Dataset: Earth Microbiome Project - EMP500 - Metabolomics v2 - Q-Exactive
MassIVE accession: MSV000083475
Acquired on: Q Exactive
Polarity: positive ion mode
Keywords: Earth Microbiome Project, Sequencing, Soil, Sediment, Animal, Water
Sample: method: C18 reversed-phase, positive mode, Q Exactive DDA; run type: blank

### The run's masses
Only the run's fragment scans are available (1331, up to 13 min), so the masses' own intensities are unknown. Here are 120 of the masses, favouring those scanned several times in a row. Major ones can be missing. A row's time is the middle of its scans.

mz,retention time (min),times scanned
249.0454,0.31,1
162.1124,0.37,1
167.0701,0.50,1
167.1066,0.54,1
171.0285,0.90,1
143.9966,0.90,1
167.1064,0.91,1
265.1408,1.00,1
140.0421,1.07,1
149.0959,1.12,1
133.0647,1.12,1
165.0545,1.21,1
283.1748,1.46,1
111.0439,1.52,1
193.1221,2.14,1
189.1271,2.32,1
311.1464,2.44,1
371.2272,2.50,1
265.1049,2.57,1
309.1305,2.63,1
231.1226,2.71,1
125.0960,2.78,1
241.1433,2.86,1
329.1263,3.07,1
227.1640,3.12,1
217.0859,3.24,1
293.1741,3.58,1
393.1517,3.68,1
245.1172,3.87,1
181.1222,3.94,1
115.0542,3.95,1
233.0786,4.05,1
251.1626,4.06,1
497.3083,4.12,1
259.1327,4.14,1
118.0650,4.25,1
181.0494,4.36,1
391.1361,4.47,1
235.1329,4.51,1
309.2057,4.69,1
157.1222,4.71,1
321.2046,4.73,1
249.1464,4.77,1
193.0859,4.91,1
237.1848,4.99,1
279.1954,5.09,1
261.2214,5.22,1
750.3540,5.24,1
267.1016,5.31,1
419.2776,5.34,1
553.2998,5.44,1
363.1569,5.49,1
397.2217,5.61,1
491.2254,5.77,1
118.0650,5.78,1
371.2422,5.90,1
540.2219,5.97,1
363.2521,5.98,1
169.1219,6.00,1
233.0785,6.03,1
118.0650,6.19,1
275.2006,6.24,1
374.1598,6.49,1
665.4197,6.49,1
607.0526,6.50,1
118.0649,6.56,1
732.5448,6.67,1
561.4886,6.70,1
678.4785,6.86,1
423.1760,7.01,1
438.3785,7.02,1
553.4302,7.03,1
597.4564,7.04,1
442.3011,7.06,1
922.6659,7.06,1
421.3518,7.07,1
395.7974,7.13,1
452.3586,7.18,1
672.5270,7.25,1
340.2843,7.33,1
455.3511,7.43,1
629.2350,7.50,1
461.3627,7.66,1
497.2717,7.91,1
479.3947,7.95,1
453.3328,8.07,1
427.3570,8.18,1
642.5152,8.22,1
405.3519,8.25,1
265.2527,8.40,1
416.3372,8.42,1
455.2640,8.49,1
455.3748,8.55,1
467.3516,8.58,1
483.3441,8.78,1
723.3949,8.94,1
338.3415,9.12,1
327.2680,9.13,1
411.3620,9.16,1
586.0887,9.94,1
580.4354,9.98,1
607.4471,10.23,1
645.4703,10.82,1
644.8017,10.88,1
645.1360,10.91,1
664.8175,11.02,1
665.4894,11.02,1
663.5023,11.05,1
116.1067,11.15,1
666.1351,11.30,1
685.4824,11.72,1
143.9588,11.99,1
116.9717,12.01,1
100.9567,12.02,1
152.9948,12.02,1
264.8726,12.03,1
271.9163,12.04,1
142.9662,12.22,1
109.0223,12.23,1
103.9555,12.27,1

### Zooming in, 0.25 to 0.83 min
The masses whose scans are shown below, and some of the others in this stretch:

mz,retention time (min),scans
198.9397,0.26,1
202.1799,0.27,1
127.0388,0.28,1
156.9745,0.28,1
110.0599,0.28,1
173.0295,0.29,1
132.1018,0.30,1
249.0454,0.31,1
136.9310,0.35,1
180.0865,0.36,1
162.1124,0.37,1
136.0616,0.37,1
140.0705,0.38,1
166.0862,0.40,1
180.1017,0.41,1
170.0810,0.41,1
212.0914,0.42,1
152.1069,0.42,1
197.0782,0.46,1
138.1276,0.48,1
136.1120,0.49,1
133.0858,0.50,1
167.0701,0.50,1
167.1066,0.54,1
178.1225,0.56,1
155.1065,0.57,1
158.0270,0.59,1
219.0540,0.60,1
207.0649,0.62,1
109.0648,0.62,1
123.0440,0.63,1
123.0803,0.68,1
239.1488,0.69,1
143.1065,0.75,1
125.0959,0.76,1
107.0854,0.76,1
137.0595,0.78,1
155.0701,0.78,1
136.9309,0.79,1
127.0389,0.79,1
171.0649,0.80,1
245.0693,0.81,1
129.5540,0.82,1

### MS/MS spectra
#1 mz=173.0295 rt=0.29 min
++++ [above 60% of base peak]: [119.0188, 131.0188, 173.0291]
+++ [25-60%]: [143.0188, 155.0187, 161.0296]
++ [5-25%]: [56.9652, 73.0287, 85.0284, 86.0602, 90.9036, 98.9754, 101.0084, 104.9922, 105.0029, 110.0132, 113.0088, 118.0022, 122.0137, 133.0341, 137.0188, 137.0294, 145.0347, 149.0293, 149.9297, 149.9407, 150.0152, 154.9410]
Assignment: Precursor loses H2O to 155.0187, CH2O to 143.0188, C2H2O to 131.0188.

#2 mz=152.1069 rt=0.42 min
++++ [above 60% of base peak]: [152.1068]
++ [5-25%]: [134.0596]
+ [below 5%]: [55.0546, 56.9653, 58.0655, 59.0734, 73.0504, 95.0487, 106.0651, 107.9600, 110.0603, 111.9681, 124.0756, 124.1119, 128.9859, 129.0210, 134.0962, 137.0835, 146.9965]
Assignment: Ion formula C9H14NO+; adduct and structure open.

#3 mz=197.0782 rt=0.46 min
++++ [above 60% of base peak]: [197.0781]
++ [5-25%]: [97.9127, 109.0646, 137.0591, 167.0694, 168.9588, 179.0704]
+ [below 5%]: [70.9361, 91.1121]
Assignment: Best ion formula, uncertain: C8H14NaO4+.

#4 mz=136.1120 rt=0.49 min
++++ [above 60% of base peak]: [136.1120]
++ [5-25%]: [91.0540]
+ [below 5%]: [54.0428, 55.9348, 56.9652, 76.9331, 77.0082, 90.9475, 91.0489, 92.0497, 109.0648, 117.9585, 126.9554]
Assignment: Ion formula C9H14N+; adduct and structure open.

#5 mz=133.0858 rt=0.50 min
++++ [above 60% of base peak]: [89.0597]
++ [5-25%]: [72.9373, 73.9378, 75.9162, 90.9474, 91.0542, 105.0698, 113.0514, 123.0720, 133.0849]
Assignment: Ion C6H13O3+, likely [M+H]+ of C6H12O3; structure open.
Peaks:
- 89.0597 C4H9O2+ (loss of C2H4O)
- 133.0849 C6H13O3+ (precursor)
Possible structures (probability):
- Paraldehyde, CC1OC(C)OC(C)O1 as [M+H]+, p=0.38
- 9-Crown-3, C1COCCOCCO1 as [M+H]+, p=0.12
- Triethylene glycol, OCCOCCOCCO as [M+H-H2O]+, p=0.07
- other, p=0.43

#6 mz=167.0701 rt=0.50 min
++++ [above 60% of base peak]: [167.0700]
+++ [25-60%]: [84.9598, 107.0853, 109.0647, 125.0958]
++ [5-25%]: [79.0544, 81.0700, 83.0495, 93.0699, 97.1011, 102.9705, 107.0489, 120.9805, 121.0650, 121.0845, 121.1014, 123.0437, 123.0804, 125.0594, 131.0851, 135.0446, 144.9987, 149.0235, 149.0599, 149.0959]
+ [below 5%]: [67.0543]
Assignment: Ion C9H11O3+, likely [M+H]+ of C9H10O3; structure open.
Peaks:
- 67.0543 C5H7+
- 79.0544 C6H7+ (loss of C3H4O3)
- 81.0700 C6H9+ (loss of C3H2O3)
- 83.0495 C5H7O+ (loss of C4H4O2)
- 93.0699 C7H9+ (loss of C2H2O3)
- 107.0489 C7H7O+ (loss of C2H4O2)
- 109.0647 C7H9O+ (loss of C2H2O2)
- 121.0650 C8H9O+ (loss of CH2O2)
- 123.0437 C7H7O2+ (loss of C2H4O)
- 123.0804 C8H11O+ (loss of CO2)
- 125.0594 C7H9O2+ (loss of C2H2O)
- 135.0446 C8H7O2+ (loss of CH4O)
- 149.0599 C9H9O2+ (loss of H2O)
- 167.0700 C9H11O3+ (precursor)

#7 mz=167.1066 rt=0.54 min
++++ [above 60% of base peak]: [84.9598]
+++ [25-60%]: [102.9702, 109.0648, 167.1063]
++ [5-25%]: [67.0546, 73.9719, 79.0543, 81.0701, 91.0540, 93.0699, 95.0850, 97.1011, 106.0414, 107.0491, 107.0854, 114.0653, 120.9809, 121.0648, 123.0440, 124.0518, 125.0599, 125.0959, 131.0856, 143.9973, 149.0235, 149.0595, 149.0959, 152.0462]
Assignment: Ion C10H15O2+, likely [M+H]+ of C10H14O2; structure open.
Peaks:
- 67.0546 C5H7+
- 79.0543 C6H7+ (loss of C4H8O2)
- 81.0701 C6H9+ (loss of C4H6O2)
- 91.0540 C7H7+ (loss of C3H8O2)
- 93.0699 C7H9+ (loss of C3H6O2)
- 95.0850 C7H11+ (loss of C3H4O2)
- 97.1011 C7H13+ (loss of C3H2O2)
- 107.0491 C7H7O+ (loss of C3H8O)
- 107.0854 C8H11+ (loss of C2H4O2)
- 109.0648 C7H9O+ (loss of C3H6O)
- 121.0648 C8H9O+ (loss of C2H6O)
- 123.0440 C7H7O2+ (loss of C3H8)
- 125.0599 C7H9O2+ (loss of C3H6)
- 125.0959 C8H13O+ (loss of C2H2O)
- 131.0856 C10H11+ (loss of 2 H2O)
- 149.0959 C10H13O+ (loss of H2O)
- 167.1063 C10H15O2+ (precursor)

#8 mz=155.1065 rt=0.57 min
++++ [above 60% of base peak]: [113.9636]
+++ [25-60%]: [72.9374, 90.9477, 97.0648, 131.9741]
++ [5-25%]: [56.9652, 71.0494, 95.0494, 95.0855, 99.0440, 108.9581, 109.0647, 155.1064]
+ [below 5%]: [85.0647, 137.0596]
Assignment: Ion C9H15O2+, likely [M+H]+ of C9H14O2; structure open. Some main peaks are unassigned, so the spectrum may be mixed.

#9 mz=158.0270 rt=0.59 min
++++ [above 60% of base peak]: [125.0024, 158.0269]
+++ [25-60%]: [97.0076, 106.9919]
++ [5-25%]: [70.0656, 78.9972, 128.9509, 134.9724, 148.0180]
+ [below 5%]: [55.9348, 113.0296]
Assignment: Best ion formula, uncertain: C6H8NO2S+. The call may need more than this one scan. Some main peaks are unassigned, so the spectrum may be mixed.

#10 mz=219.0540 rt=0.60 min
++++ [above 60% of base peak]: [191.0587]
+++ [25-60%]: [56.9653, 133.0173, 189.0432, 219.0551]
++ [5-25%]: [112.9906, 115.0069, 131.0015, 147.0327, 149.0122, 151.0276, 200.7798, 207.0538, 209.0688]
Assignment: Probably not a sample metabolite as such: calcium adduct ion, CaC7H15O5+.

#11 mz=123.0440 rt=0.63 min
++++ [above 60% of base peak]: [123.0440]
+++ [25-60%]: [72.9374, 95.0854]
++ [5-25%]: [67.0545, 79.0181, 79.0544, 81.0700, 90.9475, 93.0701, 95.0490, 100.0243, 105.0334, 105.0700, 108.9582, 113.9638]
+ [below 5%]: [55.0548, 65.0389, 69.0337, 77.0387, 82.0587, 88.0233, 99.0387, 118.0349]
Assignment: Ion C7H7O2+, likely [M+H]+ of C7H6O2; structure open.

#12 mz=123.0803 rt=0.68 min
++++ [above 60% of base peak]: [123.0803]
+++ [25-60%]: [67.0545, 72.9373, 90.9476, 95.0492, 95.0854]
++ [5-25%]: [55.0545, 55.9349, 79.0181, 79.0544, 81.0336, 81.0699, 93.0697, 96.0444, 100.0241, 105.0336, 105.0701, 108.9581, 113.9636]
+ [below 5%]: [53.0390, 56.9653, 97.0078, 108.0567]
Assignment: Ion formula C8H11O+; adduct and structure open.
Peaks:
- 53.0390 C4H5+ (loss of C4H6O)
- 55.0545 C4H7+ (loss of C4H4O)
- 67.0545 C5H7+ (loss of C3H4O)
- 79.0181 C5H3O+ (loss of C3H8)
- 79.0544 C6H7+ (loss of C2H4O)
- 81.0336 C5H5O+ (loss of C3H6)
- 81.0699 C6H9+ (loss of C2H2O)
- 93.0697 C7H9+ (loss of CH2O)
- 95.0492 C6H7O+ (loss of C2H4)
- 95.0854 C7H11+ (loss of CO)
- 105.0701 C8H9+ (loss of H2O)
- 108.0567 C7H8O+•
- 123.0803 C8H11O+ (precursor)

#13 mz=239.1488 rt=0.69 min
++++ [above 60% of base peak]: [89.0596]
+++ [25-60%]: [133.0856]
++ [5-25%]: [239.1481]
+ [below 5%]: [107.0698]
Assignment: Likely pentaethylene glycol, OCCOCCOCCOCCOCCO (C10H22O6, [M+H]+).
Peaks:
- 89.0596 C4H9O2+ (piece *CCOCCO)
- 107.0698 C4H11O3+ (piece *OCCOCCO)
- 133.0856 C6H13O3+ (piece *CCOCCOCCO)
- 239.1481 C10H23O6+ (precursor)
Possible structures for C10H22O6 [M+H]+ (probability):
- pentaethylene glycol, OCCOCCOCCOCCOCCO, p=0.89
- other, p=0.11

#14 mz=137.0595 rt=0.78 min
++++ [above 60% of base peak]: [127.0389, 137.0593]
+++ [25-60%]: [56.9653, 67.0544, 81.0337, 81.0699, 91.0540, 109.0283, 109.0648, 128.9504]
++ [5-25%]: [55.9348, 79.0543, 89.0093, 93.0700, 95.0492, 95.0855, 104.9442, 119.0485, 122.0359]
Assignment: Ion formula C8H9O2+; adduct and structure open.
Peaks:
- 67.0544 C5H7+ (loss of C3H2O2)
- 79.0543 C6H7+ (loss of C2H2O2)
- 81.0337 C5H5O+ (loss of C3H4O)
- 81.0699 C6H9+ (loss of C2O2)
- 91.0540 C7H7+ (loss of CH2O2)
- 93.0700 C7H9+ (loss of CO2)
- 95.0492 C6H7O+ (loss of C2H2O)
- 109.0283 C6H5O2+ (loss of C2H4)
- 109.0648 C7H9O+ (loss of CO)
- 119.0485 C8H7O+ (loss of H2O)
- 122.0359 C7H6O2+•
- 137.0593 C8H9O2+ (precursor)

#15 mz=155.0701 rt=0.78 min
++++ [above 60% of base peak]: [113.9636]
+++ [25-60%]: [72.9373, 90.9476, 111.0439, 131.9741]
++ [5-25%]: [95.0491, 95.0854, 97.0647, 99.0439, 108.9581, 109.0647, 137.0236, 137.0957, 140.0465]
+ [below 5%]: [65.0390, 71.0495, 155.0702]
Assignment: Ion C8H11O3+, likely [M+H]+ of C8H10O3; structure open. Some main peaks are unassigned, so the spectrum may be mixed.

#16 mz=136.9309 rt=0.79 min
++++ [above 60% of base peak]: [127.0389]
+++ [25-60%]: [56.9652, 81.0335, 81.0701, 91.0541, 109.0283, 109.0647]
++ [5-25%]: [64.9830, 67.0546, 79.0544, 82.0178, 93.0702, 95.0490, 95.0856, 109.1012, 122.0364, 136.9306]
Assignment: Precursor loses HPO3 to 56.9652.

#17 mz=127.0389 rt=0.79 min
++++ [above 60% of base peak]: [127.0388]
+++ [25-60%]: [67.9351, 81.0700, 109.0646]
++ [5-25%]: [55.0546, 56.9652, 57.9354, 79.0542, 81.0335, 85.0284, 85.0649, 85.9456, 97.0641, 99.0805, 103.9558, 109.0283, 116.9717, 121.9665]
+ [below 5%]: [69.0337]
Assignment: Ion formula C6H7O3+; adduct and structure open.

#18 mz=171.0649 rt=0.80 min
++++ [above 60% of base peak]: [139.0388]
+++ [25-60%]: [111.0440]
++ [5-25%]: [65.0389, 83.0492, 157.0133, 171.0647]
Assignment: Ion C8H11O4+, likely [M+H]+ of C8H10O4; structure open.
Peaks:
- 65.0389 C5H5+
- 83.0492 C5H7O+ (loss of C3H4O3)
- 111.0440 C6H7O2+ (loss of C2H4O2)
- 139.0388 C7H7O3+ (loss of CH4O)
- 171.0647 C8H11O4+ (precursor)

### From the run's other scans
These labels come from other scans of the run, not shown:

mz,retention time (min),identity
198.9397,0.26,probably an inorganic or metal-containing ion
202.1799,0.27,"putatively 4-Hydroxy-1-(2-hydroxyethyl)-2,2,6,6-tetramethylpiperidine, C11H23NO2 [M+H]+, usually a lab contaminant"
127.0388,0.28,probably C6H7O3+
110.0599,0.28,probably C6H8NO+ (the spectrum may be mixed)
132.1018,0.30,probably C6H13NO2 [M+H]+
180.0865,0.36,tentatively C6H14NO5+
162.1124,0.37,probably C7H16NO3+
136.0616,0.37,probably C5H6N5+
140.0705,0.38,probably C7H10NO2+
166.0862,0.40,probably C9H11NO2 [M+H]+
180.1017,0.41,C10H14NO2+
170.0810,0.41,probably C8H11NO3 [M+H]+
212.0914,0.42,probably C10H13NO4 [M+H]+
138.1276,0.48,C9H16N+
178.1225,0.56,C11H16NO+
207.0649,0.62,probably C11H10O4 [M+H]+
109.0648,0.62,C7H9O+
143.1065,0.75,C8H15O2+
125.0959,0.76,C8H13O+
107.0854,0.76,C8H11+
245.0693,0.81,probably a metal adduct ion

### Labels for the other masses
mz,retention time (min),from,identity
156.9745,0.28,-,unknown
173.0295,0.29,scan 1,unknown
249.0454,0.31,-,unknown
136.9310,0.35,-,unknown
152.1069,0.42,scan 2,probably C9H14NO+
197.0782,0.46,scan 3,tentatively C8H14NaO4+
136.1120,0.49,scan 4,probably C9H14N+
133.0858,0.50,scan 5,probably C6H12O3 [M+H]+
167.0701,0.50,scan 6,probably C9H10O3 [M+H]+
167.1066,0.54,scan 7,probably C10H14O2 [M+H]+
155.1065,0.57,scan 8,probably C9H14O2 [M+H]+ (the spectrum may be mixed)
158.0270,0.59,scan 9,tentatively C6H8NO2S+ (the spectrum may be mixed)
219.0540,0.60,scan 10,probably a calcium adduct ion
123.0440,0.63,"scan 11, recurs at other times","probably C7H6O2 [M+H]+ (perhaps background, or a peak's tail)"
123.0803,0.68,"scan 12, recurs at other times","C8H11O+ (perhaps background, or a peak's tail)"
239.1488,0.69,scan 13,"likely pentaethylene glycol, C10H22O6 [M+H]+, usually a lab contaminant"
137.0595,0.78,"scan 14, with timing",probably [M+H-H2O]+ of the molecule that gives 155.0701 (C8H10O3)
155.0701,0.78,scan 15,probably C8H10O3 [M+H]+ (the spectrum may be mixed)
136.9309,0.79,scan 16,unknown
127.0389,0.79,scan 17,probably C6H7O3+
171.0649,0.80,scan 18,probably C8H10O4 [M+H]+
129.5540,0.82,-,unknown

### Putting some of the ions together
- At 0.78 min, 2 masses probably come from one molecule, C8H10O3: 155.0701 [M+H]+ and 137.0595 [M+H-H2O]+.